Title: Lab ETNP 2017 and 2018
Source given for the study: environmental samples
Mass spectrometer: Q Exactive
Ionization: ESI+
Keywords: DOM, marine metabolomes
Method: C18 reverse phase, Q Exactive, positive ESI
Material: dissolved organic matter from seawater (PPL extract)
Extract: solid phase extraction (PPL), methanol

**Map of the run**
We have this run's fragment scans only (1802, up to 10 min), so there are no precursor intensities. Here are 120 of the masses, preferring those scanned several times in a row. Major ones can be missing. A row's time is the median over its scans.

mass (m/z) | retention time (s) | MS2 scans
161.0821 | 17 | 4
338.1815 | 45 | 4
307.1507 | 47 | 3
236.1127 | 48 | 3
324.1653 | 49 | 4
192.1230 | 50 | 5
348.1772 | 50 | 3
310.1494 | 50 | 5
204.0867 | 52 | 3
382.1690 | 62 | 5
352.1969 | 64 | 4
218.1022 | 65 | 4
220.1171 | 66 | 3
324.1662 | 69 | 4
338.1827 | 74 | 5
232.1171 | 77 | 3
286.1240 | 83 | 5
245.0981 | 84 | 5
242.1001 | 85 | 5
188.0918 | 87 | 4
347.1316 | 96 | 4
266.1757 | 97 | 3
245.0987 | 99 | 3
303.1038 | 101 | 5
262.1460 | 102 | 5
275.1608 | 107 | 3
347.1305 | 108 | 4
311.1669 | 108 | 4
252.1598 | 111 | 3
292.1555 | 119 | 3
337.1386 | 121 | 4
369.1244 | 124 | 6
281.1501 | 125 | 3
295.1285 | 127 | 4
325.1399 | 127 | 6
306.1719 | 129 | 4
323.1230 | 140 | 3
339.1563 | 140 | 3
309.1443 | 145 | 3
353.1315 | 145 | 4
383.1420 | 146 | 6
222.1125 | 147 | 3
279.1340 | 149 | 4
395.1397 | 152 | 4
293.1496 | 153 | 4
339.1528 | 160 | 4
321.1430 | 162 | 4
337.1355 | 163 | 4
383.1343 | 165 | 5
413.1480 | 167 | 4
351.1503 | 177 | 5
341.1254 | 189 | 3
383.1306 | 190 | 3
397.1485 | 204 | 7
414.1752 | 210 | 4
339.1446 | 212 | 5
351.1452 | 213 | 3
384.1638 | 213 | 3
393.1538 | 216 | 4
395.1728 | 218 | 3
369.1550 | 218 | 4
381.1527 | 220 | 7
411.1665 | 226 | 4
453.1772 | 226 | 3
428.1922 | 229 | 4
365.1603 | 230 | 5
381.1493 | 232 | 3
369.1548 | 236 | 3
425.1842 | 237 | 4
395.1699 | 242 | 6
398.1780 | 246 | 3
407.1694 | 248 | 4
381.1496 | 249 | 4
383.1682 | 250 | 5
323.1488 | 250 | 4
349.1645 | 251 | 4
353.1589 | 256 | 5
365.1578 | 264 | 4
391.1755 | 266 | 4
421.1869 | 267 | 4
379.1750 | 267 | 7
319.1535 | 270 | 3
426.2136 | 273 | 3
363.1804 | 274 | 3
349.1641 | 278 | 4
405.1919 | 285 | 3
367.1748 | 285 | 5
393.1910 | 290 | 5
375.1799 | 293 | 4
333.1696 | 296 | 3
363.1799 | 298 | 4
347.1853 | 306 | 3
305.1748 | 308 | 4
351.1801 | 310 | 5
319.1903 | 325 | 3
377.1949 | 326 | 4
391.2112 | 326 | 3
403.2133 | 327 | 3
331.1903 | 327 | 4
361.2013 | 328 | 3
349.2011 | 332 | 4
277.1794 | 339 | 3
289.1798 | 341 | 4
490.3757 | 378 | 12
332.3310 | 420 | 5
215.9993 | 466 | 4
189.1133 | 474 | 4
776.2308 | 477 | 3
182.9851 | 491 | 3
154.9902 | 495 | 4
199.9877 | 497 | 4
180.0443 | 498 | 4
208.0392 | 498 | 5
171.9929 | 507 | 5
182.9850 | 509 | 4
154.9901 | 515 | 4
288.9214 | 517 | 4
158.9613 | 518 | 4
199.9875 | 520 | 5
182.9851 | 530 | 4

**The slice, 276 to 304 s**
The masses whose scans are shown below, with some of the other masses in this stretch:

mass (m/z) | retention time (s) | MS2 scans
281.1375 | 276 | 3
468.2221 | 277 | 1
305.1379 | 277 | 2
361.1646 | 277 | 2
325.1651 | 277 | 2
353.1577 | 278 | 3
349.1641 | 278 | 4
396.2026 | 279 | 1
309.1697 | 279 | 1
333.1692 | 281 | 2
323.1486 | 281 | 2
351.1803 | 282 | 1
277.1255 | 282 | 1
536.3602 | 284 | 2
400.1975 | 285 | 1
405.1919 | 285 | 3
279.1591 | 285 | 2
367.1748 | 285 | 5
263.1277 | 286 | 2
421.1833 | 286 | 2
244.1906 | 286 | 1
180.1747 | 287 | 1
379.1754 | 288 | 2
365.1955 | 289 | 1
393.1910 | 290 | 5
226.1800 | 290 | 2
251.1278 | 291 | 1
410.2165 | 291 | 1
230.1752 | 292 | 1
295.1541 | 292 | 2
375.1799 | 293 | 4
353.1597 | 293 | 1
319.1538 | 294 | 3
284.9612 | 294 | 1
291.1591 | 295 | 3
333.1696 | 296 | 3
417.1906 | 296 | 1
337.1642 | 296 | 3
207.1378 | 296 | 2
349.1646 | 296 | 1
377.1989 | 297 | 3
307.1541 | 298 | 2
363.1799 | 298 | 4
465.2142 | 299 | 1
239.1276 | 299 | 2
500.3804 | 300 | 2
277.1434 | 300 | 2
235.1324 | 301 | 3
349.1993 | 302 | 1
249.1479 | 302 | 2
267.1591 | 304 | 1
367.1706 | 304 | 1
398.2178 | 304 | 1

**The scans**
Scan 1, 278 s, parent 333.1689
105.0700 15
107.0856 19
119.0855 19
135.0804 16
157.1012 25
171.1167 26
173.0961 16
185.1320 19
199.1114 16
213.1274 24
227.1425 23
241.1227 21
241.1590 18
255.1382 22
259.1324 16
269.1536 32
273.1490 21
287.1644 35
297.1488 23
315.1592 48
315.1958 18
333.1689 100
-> Composition C19H25O5+; not identified further. (p = 1.00).
Peak formulas, by exact mass: 333.1689 C19H25O5+ (precursor) | 315.1592 C19H23O4+ (H2O lost) | 297.1488 C19H21O3+ (2 H2O lost) | 287.1644 C18H23O3+ (CH2O2 lost) | 273.1490 C17H21O3+ (C2H4O2 lost) | 269.1536 C18H21O2+ (CH2O2 + H2O lost) | 259.1324 C16H19O3+ (C3H6O2 lost) | 255.1382 C17H19O2+ (C2H6O3 lost) | 241.1590 C17H21O+ (C2H4O4 lost) | 241.1227 C16H17O2+ (C3H8O3 lost) | 227.1425 C16H19O+ | 213.1274 C15H17O+ | 199.1114 C14H15O+ | 185.1320 C14H17+ | 173.0961 C12H13O+ | 171.1167 C13H15+ | 157.1012 C12H13+ | 135.0804 C9H11O+ | 119.0855 C9H11+ | 107.0856 C8H11+ | 105.0700 C8H9+

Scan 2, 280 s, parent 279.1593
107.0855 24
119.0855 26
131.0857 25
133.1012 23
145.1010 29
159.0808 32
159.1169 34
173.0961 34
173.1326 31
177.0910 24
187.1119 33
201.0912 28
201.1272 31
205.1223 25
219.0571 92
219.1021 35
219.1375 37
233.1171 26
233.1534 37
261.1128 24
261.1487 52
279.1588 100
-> Likely formula C16H22O4 ([M+H]+, ion C16H23O4+). (p = 0.87).
Peak formulas, by exact mass: 279.1588 C16H23O4+ (precursor) | 261.1487 C16H21O3+ (H2O lost) | 233.1534 C15H21O2+ (CH2O2 lost) | 233.1171 C14H17O3+ (C2H6O lost) | 219.1375 C14H19O2+ (C2H4O2 lost) | 219.1021 C13H15O3+ (C3H8O lost) | 205.1223 C13H17O2+ (C3H6O2 lost) | 201.1272 C14H17O+ (C2H6O3 lost) | 201.0912 C13H13O2+ | 187.1119 C13H15O+ (C3H8O3 lost) | 177.0910 C11H13O2+ | 173.1326 C13H17+ | 173.0961 C12H13O+ | 159.1169 C12H15+ | 159.0808 C11H11O+ | 145.1010 C11H13+ | 133.1012 C10H13+ | 131.0857 C10H11+ | 119.0855 C9H11+ | 107.0855 C8H11+

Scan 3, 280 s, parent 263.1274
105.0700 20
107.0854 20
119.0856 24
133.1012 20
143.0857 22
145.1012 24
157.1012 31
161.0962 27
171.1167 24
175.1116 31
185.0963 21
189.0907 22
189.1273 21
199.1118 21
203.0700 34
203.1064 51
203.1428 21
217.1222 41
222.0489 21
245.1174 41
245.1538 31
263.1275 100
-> Composition C15H19O4+; not identified further. (p = 1.00).
Peak formulas, by exact mass: 263.1275 C15H19O4+ (precursor) | 245.1174 C15H17O3+ (H2O lost) | 217.1222 C14H17O2+ (CH2O2 lost) | 203.1064 C13H15O2+ (C2H4O2 lost) | 203.0700 C12H11O3+ (C3H8O lost) | 199.1118 C14H15O+ (CH2O2 + H2O lost) | 189.1273 C13H17O+ (C2H2O3 lost) | 189.0907 C12H13O2+ (C3H6O2 lost) | 185.0963 C13H13O+ (C2H6O3 lost) | 175.1116 C12H15O+ (C3H4O3 lost) | 171.1167 C13H15+ (C2H4O4 lost) | 161.0962 C11H13O+ | 157.1012 C12H13+ | 145.1012 C11H13+ | 143.0857 C11H11+ | 133.1012 C10H13+ | 119.0856 C9H11+ | 107.0854 C8H11+ | 105.0700 C8H9+

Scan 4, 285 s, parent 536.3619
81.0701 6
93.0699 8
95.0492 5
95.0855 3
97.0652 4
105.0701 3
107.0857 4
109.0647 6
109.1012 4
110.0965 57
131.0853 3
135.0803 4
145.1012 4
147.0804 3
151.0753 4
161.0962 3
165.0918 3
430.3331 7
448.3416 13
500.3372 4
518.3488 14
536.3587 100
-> Tentative formulas, best first: C27H54NO7S+, score 0.80. Top candidate: [M+H]+ of C27H53NO7S. Assuming C27H54NO7S+: assigned product ions: 518.3488 C27H52NO6S+, 448.3416 C27H46NO4+, 165.0918 C10H13O2+, 161.0962 C11H13O+, 151.0753 C9H11O2+, 147.0804 C10H11O+, 145.1012 C11H13+, 135.0803 C9H11O+, 131.0853 C10H11+, 110.0965 C7H12N+, 109.1012 C8H13+, 109.0647 C7H9O+, 107.0857 C8H11+, 105.0701 C8H9+, 97.0652 C6H9O+, 95.0855 C7H11+, 95.0492 C6H7O+, 93.0699 C7H9+, 81.0701 C6H9+. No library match.

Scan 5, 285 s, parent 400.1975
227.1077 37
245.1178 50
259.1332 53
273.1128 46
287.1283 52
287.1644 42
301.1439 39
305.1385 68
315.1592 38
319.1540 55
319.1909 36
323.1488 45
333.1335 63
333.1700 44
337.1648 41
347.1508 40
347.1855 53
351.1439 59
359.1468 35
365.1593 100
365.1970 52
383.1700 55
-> Likely formula C19H26O8 ([M+NH4]+, ion C19H30NO8+). (p = 0.98).
Peak formulas, by exact mass: 383.1700 C19H27O8+ (NH3 lost) | 365.1593 C19H25O7+ (H2O + NH3 lost) | 351.1439 C18H23O7+ | 337.1648 C18H25O6+ (CH5NO2 lost) | 333.1335 C18H21O6+ | 323.1488 C17H23O6+ (C2H7NO2 lost) | 319.1540 C18H23O5+ | 305.1385 C17H21O5+ | 301.1439 C18H21O4+ | 287.1644 C18H23O3+ | 287.1283 C17H19O4+ | 273.1128 C16H17O4+ | 259.1332 C16H19O3+

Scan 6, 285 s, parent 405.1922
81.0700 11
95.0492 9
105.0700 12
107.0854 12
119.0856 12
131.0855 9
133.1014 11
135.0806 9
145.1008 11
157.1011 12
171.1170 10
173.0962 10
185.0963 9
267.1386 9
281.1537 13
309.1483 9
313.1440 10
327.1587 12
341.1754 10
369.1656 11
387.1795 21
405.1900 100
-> Likely formula C22H28O7 ([M+H]+, ion C22H29O7+). This scan alone may not settle the call. (p = 0.78).
Peak formulas, by exact mass: 405.1900 C22H29O7+ (precursor) | 387.1795 C22H27O6+ (H2O lost) | 341.1754 C21H25O4+ (CH2O2 + H2O lost) | 327.1587 C20H23O4+ (C2H6O3 lost) | 313.1440 C19H21O4+ (C3H8O3 lost) | 309.1483 C20H21O3+ | 281.1537 C19H21O2+ | 267.1386 C18H19O2+ | 185.0963 C13H13O+ | 173.0962 C12H13O+ | 171.1170 C13H15+ | 157.1011 C12H13+ | 145.1008 C11H13+ | 135.0806 C9H11O+ | 133.1014 C10H13+ | 131.0855 C10H11+ | 119.0856 C9H11+ | 107.0854 C8H11+ | 105.0700 C8H9+ | 95.0492 C6H7O+ | 81.0700 C6H9+

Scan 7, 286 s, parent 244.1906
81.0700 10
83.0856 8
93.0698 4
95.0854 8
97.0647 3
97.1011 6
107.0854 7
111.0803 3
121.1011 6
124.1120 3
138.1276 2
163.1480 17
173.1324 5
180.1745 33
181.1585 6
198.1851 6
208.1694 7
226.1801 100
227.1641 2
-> Likely formula C13H25NO3 ([M+H]+, ion C13H26NO3+). (p = 0.99).
Peak formulas, by exact mass: 226.1801 C13H24NO2+ (H2O lost) | 208.1694 C13H22NO+ (2 H2O lost) | 198.1851 C12H24NO+ (CH2O2 lost) | 181.1585 C12H21O+ (CH5NO2 lost) | 180.1745 C12H22N+ (CH2O2 + H2O lost) | 173.1324 C13H17+ | 163.1480 C12H19+ | 121.1011 C9H13+ | 107.0854 C8H11+ | 97.1011 C7H13+ | 95.0854 C7H11+ | 83.0856 C6H11+ | 81.0700 C6H9+
Ranked candidates for C13H25NO3 [M+H]+: 0.21 13-amino-13-oxotridecanoic acid, NC(=O)CCCCCCCCCCCC(=O)O (in silico) | 0.79 other

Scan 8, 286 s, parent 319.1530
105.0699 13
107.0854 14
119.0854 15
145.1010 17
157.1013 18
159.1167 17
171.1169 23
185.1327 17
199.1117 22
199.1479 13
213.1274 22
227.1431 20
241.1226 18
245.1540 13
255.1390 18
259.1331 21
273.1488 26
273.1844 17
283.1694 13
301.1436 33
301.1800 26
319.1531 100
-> Composition C18H23O5+; not identified further. (p = 1.00).
Peak formulas, by exact mass: 319.1531 C18H23O5+ (precursor) | 301.1436 C18H21O4+ (H2O lost) | 273.1488 C17H21O3+ (CH2O2 lost) | 259.1331 C16H19O3+ (C2H4O2 lost) | 255.1390 C17H19O2+ (CH2O2 + H2O lost) | 245.1540 C16H21O2+ (C2H2O3 lost) | 241.1226 C16H17O2+ (C2H6O3 lost) | 227.1431 C16H19O+ (C2H4O4 lost) | 213.1274 C15H17O+ | 199.1479 C15H19+ | 199.1117 C14H15O+ | 185.1327 C14H17+ | 171.1169 C13H15+ | 159.1167 C12H15+ | 157.1013 C12H13+ | 145.1010 C11H13+ | 119.0854 C9H11+ | 107.0854 C8H11+ | 105.0699 C8H9+

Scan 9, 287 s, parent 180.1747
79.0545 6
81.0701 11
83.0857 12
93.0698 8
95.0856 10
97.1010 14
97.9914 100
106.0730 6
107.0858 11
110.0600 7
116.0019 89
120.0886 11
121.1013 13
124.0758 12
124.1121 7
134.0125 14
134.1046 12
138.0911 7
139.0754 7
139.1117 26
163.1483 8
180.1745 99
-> Composition C12H22N+; not identified further. This scan alone may not settle the call.

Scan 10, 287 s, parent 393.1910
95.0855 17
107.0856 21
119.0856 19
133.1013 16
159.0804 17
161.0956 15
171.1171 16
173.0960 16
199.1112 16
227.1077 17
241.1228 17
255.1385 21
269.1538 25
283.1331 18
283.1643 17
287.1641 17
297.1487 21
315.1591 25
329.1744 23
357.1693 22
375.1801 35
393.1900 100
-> Likely formula C21H28O7 ([M+H]+, ion C21H29O7+). (p = 0.75).
Peak formulas, by exact mass: 393.1900 C21H29O7+ (precursor) | 375.1801 C21H27O6+ (H2O lost) | 357.1693 C21H25O5+ (2 H2O lost) | 329.1744 C20H25O4+ (CH2O2 + H2O lost) | 315.1591 C19H23O4+ (C2H6O3 lost) | 297.1487 C19H21O3+ | 287.1641 C18H23O3+ | 283.1331 C18H19O3+ | 269.1538 C18H21O2+ | 255.1385 C17H19O2+ | 241.1228 C16H17O2+ | 227.1077 C15H15O2+ | 199.1112 C14H15O+ | 173.0960 C12H13O+ | 171.1171 C13H15+ | 161.0956 C11H13O+ | 159.0804 C11H11O+ | 133.1013 C10H13+ | 119.0856 C9H11+ | 107.0856 C8H11+ | 95.0855 C7H11+

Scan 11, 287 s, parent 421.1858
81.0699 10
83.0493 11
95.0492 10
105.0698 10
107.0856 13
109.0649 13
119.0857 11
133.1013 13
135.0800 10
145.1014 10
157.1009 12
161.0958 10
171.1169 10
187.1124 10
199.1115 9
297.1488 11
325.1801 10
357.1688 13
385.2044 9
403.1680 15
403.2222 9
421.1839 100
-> Likely formula C22H28O8 ([M+H]+, ion C22H29O8+). (p = 0.86).
Peak formulas, by exact mass: 421.1839 C22H29O8+ (precursor) | 357.1688 C21H25O5+ (CH2O2 + H2O lost) | 325.1801 C21H25O3+ (CH4O5 lost) | 297.1488 C19H21O3+ | 199.1115 C14H15O+ | 187.1124 C13H15O+ | 171.1169 C13H15+ | 161.0958 C11H13O+ | 157.1009 C12H13+ | 145.1014 C11H13+ | 135.0800 C9H11O+ | 133.1013 C10H13+ | 119.0857 C9H11+ | 109.0649 C7H9O+ | 107.0856 C8H11+ | 105.0698 C8H9+ | 95.0492 C6H7O+ | 83.0493 C5H7O+ | 81.0699 C6H9+

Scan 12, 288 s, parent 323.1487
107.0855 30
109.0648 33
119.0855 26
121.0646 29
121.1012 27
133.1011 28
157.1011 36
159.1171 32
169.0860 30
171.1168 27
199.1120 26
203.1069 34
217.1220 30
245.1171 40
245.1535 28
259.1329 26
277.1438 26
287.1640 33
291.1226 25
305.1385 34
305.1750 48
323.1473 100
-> Likely formula C17H22O6 ([M+H]+, ion C17H23O6+). (p = 0.70).
Peak formulas, by exact mass: 323.1473 C17H23O6+ (precursor) | 305.1385 C17H21O5+ (H2O lost) | 291.1226 C16H19O5+ (CH4O lost) | 277.1438 C16H21O4+ (CH2O2 lost) | 259.1329 C16H19O3+ (CH2O2 + H2O lost) | 245.1535 C16H21O2+ (CH2O4 lost) | 245.1171 C15H17O3+ (C2H6O3 lost) | 217.1220 C14H17O2+ | 203.1069 C13H15O2+ | 199.1120 C14H15O+ | 171.1168 C13H15+ | 169.0860 C9H13O3+ | 159.1171 C12H15+ | 157.1011 C12H13+ | 133.1011 C10H13+ | 121.1012 C9H13+ | 121.0646 C8H9O+ | 119.0855 C9H11+ | 109.0648 C7H9O+ | 107.0855 C8H11+

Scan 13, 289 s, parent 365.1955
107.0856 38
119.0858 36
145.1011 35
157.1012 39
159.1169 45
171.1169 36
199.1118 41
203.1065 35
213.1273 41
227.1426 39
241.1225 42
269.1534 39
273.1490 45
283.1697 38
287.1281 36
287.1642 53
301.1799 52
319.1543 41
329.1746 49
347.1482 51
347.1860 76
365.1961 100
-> Likely formula C20H28O6 ([M+H]+, ion C20H29O6+). (p = 0.94).
Peak formulas, by exact mass: 365.1961 C20H29O6+ (precursor) | 347.1860 C20H27O5+ (H2O lost) | 329.1746 C20H25O4+ (2 H2O lost) | 319.1543 C18H23O5+ (C2H6O lost) | 301.1799 C19H25O3+ (CH2O2 + H2O lost) | 287.1642 C18H23O3+ (C2H6O3 lost) | 287.1281 C17H19O4+ | 283.1697 C19H23O2+ | 273.1490 C17H21O3+ (C3H8O3 lost) | 269.1534 C18H21O2+ | 227.1426 C16H19O+ | 213.1273 C15H17O+ | 203.1065 C13H15O2+ | 199.1118 C14H15O+ | 171.1169 C13H15+ | 159.1169 C12H15+ | 157.1012 C12H13+ | 145.1011 C11H13+ | 119.0858 C9H11+ | 107.0856 C8H11+

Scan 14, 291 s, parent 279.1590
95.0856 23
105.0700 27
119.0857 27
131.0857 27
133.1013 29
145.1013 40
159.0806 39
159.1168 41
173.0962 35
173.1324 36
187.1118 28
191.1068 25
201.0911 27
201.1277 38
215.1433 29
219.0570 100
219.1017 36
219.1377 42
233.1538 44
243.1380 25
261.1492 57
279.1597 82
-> Likely formula C16H22O4 ([M+H]+, ion C16H23O4+). (p = 0.88).
Peak formulas, by exact mass: 279.1597 C16H23O4+ (precursor) | 261.1492 C16H21O3+ (H2O lost) | 243.1380 C16H19O2+ (2 H2O lost) | 233.1538 C15H21O2+ (CH2O2 lost) | 219.1377 C14H19O2+ (C2H4O2 lost) | 219.1017 C13H15O3+ (C3H8O lost) | 215.1433 C15H19O+ (CH2O2 + H2O lost) | 201.1277 C14H17O+ (C2H6O3 lost) | 201.0911 C13H13O2+ | 191.1068 C12H15O2+ (C4H8O2 lost) | 187.1118 C13H15O+ (C3H8O3 lost) | 173.1324 C13H17+ | 173.0962 C12H13O+ | 159.1168 C12H15+ | 159.0806 C11H11O+ | 145.1013 C11H13+ | 133.1013 C10H13+ | 131.0857 C10H11+ | 119.0857 C9H11+ | 105.0700 C8H9+ | 95.0856 C7H11+

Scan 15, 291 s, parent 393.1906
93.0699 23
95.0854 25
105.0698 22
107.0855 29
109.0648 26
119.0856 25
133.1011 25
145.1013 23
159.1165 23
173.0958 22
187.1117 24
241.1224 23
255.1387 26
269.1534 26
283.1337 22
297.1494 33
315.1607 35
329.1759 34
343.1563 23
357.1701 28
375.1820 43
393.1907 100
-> Likely formula C21H28O7 ([M+H]+, ion C21H29O7+). (p = 0.75).
Peak formulas, by exact mass: 393.1907 C21H29O7+ (precursor) | 375.1820 C21H27O6+ (H2O lost) | 357.1701 C21H25O5+ (2 H2O lost) | 329.1759 C20H25O4+ (CH2O2 + H2O lost) | 315.1607 C19H23O4+ (C2H6O3 lost) | 297.1494 C19H21O3+ | 283.1337 C18H19O3+ | 269.1534 C18H21O2+ | 255.1387 C17H19O2+ | 241.1224 C16H17O2+ | 187.1117 C13H15O+ | 173.0958 C12H13O+ | 159.1165 C12H15+ | 145.1013 C11H13+ | 133.1011 C10H13+ | 119.0856 C9H11+ | 109.0648 C7H9O+ | 107.0855 C8H11+ | 105.0698 C8H9+ | 95.0854 C7H11+ | 93.0699 C7H9+

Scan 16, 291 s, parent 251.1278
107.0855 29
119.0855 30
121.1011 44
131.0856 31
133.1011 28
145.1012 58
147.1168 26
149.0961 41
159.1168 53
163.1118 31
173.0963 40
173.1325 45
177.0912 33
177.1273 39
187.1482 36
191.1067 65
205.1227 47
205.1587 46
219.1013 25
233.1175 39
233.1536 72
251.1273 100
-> Likely formula C14H18O4 ([M+H]+, ion C14H19O4+). (p = 0.86).
Peak formulas, by exact mass: 251.1273 C14H19O4+ (precursor) | 233.1175 C14H17O3+ (H2O lost) | 219.1013 C13H15O3+ (CH4O lost) | 205.1227 C13H17O2+ (CH2O2 lost) | 191.1067 C12H15O2+ (C2H4O2 lost) | 177.1273 C12H17O+ (C2H2O3 lost) | 177.0912 C11H13O2+ (C3H6O2 lost) | 173.1325 C13H17+ (CH2O4 lost) | 173.0963 C12H13O+ (C2H6O3 lost) | 163.1118 C11H15O+ (C3H4O3 lost) | 159.1168 C12H15+ (C2H4O4 lost) | 149.0961 C10H13O+ | 147.1168 C11H15+ | 145.1012 C11H13+ | 133.1011 C10H13+ | 131.0856 C10H11+ | 121.1011 C9H13+ | 119.0855 C9H11+ | 107.0855 C8H11+

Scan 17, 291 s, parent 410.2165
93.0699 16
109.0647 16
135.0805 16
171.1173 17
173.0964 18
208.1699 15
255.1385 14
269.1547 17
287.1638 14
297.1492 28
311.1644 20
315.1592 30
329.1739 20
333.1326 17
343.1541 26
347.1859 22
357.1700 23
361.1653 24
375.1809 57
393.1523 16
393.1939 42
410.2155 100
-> Elutes with scan 10, and the two masses fit one molecule, C21H28O7, as [M+H]+ there and [M+NH4]+ here. That would make the ion C21H32NO7+.
Peak formulas, by exact mass: 410.2155 C21H32NO7+ (precursor) | 375.1809 C21H27O6+ (H2O + NH3 lost) | 361.1653 C20H25O6+ | 357.1700 C21H25O5+ (2 H2O + NH3 lost) | 347.1859 C20H27O5+ (CH5NO2 lost) | 343.1541 C20H23O5+ | 333.1326 C18H21O6+ | 329.1739 C20H25O4+ | 315.1592 C19H23O4+ | 311.1644 C20H23O3+ | 297.1492 C19H21O3+ | 287.1638 C18H23O3+ | 269.1547 C18H21O2+ | 208.1699 C13H22NO+ | 173.0964 C12H13O+ | 171.1173 C13H15+ | 135.0805 C9H11O+ | 109.0647 C7H9O+ | 93.0699 C7H9+

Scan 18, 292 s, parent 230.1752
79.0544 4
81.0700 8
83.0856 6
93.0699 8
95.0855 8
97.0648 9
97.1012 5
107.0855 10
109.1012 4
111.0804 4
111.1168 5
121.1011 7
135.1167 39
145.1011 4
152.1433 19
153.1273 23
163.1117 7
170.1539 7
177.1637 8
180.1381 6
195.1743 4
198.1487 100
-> Likely formula C12H23NO3 ([M+H]+, ion C12H24NO3+). (p = 1.00).
Peak formulas, by exact mass: 198.1487 C11H20NO2+ (CH4O lost) | 180.1381 C11H18NO+ | 170.1539 C10H20NO+ (C2H4O2 lost) | 163.1117 C11H15O+ | 153.1273 C10H17O+ (C2H7NO2 lost) | 152.1433 C10H18N+ (C2H6O3 lost) | 135.1167 C10H15+ | 121.1011 C9H13+ | 111.1168 C8H15+ | 111.0804 C7H11O+ | 107.0855 C8H11+ | 97.1012 C7H13+ | 97.0648 C6H9O+ | 95.0855 C7H11+ | 93.0699 C7H9+ | 83.0856 C6H11+ | 81.0700 C6H9+

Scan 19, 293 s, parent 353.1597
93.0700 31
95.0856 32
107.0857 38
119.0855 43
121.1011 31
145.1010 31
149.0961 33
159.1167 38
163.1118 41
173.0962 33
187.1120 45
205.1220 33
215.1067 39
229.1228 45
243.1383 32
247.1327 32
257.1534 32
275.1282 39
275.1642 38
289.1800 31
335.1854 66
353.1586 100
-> Likely formula C18H24O7 ([M+H]+, ion C18H25O7+). This scan alone may not settle the call. (p = 0.84).
Peak formulas, by exact mass: 353.1586 C18H25O7+ (precursor) | 275.1642 C17H23O3+ (CH2O4 lost) | 275.1282 C16H19O4+ (C2H6O3 lost) | 257.1534 C17H21O2+ (CH4O5 lost) | 247.1327 C15H19O3+ | 243.1383 C16H19O2+ | 229.1228 C15H17O2+ | 215.1067 C14H15O2+ | 205.1220 C13H17O2+ | 187.1120 C13H15O+ | 173.0962 C12H13O+ | 163.1118 C11H15O+ | 159.1167 C12H15+ | 149.0961 C10H13O+ | 145.1010 C11H13+ | 121.1011 C9H13+ | 119.0855 C9H11+ | 107.0857 C8H11+ | 95.0856 C7H11+ | 93.0700 C7H9+

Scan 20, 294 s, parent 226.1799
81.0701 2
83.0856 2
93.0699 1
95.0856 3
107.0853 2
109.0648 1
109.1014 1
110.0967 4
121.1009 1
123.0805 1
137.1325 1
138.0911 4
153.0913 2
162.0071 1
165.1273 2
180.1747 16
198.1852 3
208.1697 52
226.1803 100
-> Elutes with scan 7, and the two masses fit one molecule, C13H25NO3, as [M+H]+ there and [M+H-H2O]+ here. So this ion is probably C13H24NO2+.
Peak formulas, by exact mass: 226.1803 C13H24NO2+ (precursor) | 208.1697 C13H22NO+ (H2O lost) | 198.1852 C12H24NO+ (CO lost) | 180.1747 C12H22N+ (CH2O2 lost) | 138.0911 C8H12NO+ (C5H12O lost) | 110.0967 C7H12N+ | 95.0856 C7H11+ | 83.0856 C6H11+

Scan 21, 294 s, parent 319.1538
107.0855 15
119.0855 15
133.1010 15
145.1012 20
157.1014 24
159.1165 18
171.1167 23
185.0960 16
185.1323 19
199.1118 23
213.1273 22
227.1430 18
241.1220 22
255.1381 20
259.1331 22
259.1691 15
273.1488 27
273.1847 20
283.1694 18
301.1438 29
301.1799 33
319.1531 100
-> Composition C18H23O5+; not identified further. (p = 1.00).
Peak formulas, by exact mass: 319.1531 C18H23O5+ (precursor) | 301.1438 C18H21O4+ (H2O lost) | 273.1488 C17H21O3+ (CH2O2 lost) | 259.1331 C16H19O3+ (C2H4O2 lost) | 255.1381 C17H19O2+ (CH2O2 + H2O lost) | 241.1220 C16H17O2+ (C2H6O3 lost) | 227.1430 C16H19O+ (C2H4O4 lost) | 213.1273 C15H17O+ | 199.1118 C14H15O+ | 185.1323 C14H17+ | 185.0960 C13H13O+ | 171.1167 C13H15+ | 159.1165 C12H15+ | 157.1014 C12H13+ | 145.1012 C11H13+ | 133.1010 C10H13+ | 119.0855 C9H11+ | 107.0855 C8H11+

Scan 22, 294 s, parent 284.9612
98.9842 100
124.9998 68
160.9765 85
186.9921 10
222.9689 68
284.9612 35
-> Tris(2-chloroethyl) phosphate, C6H12Cl3O4P, [M+H]+, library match (level 2). SMILES O=P(OCCCl)(OCCCl)OCCCl

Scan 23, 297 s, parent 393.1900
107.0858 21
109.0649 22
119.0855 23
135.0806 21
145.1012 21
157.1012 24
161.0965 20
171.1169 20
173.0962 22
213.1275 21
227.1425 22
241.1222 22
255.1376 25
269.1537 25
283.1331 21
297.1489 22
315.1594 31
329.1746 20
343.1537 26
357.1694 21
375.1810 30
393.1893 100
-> Likely formula C21H28O7 ([M+H]+, ion C21H29O7+). (p = 0.76).
Peak formulas, by exact mass: 393.1893 C21H29O7+ (precursor) | 375.1810 C21H27O6+ (H2O lost) | 357.1694 C21H25O5+ (2 H2O lost) | 343.1537 C20H23O5+ | 329.1746 C20H25O4+ (CH2O2 + H2O lost) | 315.1594 C19H23O4+ (C2H6O3 lost) | 297.1489 C19H21O3+ | 283.1331 C18H19O3+ | 269.1537 C18H21O2+ | 255.1376 C17H19O2+ | 241.1222 C16H17O2+ | 227.1425 C16H19O+ | 213.1275 C15H17O+ | 173.0962 C12H13O+ | 171.1169 C13H15+ | 161.0965 C11H13O+ | 157.1012 C12H13+ | 145.1012 C11H13+ | 135.0806 C9H11O+ | 119.0855 C9H11+ | 109.0649 C7H9O+ | 107.0858 C8H11+

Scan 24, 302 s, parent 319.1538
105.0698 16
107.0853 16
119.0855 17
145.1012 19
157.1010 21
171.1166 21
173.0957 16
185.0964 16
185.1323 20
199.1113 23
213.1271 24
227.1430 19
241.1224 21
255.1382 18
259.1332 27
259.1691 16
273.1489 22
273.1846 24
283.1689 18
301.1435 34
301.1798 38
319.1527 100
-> Composition C18H23O5+; not identified further. (p = 1.00).
Peak formulas, by exact mass: 319.1527 C18H23O5+ (precursor) | 301.1435 C18H21O4+ (H2O lost) | 273.1489 C17H21O3+ (CH2O2 lost) | 259.1332 C16H19O3+ (C2H4O2 lost) | 255.1382 C17H19O2+ (CH2O2 + H2O lost) | 241.1224 C16H17O2+ (C2H6O3 lost) | 227.1430 C16H19O+ (C2H4O4 lost) | 213.1271 C15H17O+ | 199.1113 C14H15O+ | 185.1323 C14H17+ | 185.0964 C13H13O+ | 173.0957 C12H13O+ | 171.1166 C13H15+ | 157.1010 C12H13+ | 145.1012 C11H13+ | 119.0855 C9H11+ | 107.0853 C8H11+ | 105.0698 C8H9+

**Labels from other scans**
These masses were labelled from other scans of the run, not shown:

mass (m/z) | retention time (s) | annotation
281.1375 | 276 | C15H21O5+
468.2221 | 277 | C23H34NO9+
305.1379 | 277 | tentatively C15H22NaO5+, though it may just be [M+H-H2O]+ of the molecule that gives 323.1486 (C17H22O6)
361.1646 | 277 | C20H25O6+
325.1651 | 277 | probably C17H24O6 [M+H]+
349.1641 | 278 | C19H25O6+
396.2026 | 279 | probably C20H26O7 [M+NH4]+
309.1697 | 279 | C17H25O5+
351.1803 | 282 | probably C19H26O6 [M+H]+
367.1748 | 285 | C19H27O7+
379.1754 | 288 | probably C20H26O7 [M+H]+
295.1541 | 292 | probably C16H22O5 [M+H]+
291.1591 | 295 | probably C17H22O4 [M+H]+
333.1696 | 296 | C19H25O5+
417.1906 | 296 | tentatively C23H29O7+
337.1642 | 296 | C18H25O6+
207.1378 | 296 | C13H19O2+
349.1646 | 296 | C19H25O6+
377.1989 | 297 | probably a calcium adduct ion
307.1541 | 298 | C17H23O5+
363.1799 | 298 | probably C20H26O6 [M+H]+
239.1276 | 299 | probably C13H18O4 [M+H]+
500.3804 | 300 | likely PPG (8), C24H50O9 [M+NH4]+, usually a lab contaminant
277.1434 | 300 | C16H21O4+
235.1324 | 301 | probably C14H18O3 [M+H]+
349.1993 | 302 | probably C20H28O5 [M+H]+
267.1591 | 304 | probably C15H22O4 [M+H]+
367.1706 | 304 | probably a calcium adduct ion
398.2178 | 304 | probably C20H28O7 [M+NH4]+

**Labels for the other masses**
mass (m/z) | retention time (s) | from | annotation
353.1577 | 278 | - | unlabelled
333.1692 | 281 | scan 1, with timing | probably [M+H-H2O]+ of the molecule that gives 351.1803 (C19H26O6)
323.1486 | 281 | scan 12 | probably C17H22O6 [M+H]+
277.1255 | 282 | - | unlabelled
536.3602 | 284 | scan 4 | unlabelled
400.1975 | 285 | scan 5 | probably C19H26O8 [M+NH4]+
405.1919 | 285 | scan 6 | probably C22H28O7 [M+H]+
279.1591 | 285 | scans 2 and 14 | probably C16H22O4 [M+H]+
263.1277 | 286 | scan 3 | C15H19O4+
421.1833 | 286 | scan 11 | probably C22H28O8 [M+H]+
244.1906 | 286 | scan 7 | probably C13H25NO3 [M+H]+
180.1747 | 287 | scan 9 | probably C12H22N+
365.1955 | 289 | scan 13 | probably C20H28O6 [M+H]+
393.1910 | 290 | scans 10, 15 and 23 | probably C21H28O7 [M+H]+
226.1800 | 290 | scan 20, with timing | probably [M+H-H2O]+ of the molecule that gives 244.1906 (C13H25NO3)
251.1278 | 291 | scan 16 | probably C14H18O4 [M+H]+
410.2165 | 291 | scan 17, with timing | probably [M+NH4]+ of the molecule that gives 393.1910 (C21H28O7)
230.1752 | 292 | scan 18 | probably C12H23NO3 [M+H]+
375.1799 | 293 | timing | probably [M+H-H2O]+ of the molecule that gives 393.1910 (C21H28O7)
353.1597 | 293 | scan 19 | probably C18H24O7 [M+H]+
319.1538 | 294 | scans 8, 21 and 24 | C18H23O5+
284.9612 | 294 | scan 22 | putatively Tris(2-chloroethyl) phosphate, C6H12Cl3O4P [M+H]+, usually a lab contaminant
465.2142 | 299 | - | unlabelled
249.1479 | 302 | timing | probably [M+H-H2O]+ of the molecule that gives 267.1591 (C15H22O4)

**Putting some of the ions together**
- At 282 s, 2 masses probably come from one molecule, C19H26O6: 351.1803 [M+H]+ and 333.1692 [M+H-H2O]+.
- At 286 s, 2 masses probably come from one molecule, C13H25NO3: 244.1906 [M+H]+ and 226.1800 [M+H-H2O]+.
- At 290 s, 3 masses probably come from one molecule, C21H28O7: 393.1910 [M+H]+, 410.2165 [M+NH4]+ and 375.1799 [M+H-H2O]+.
- At 304 s, 2 masses probably come from one molecule, C15H22O4: 267.1591 [M+H]+ and 249.1479 [M+H-H2O]+.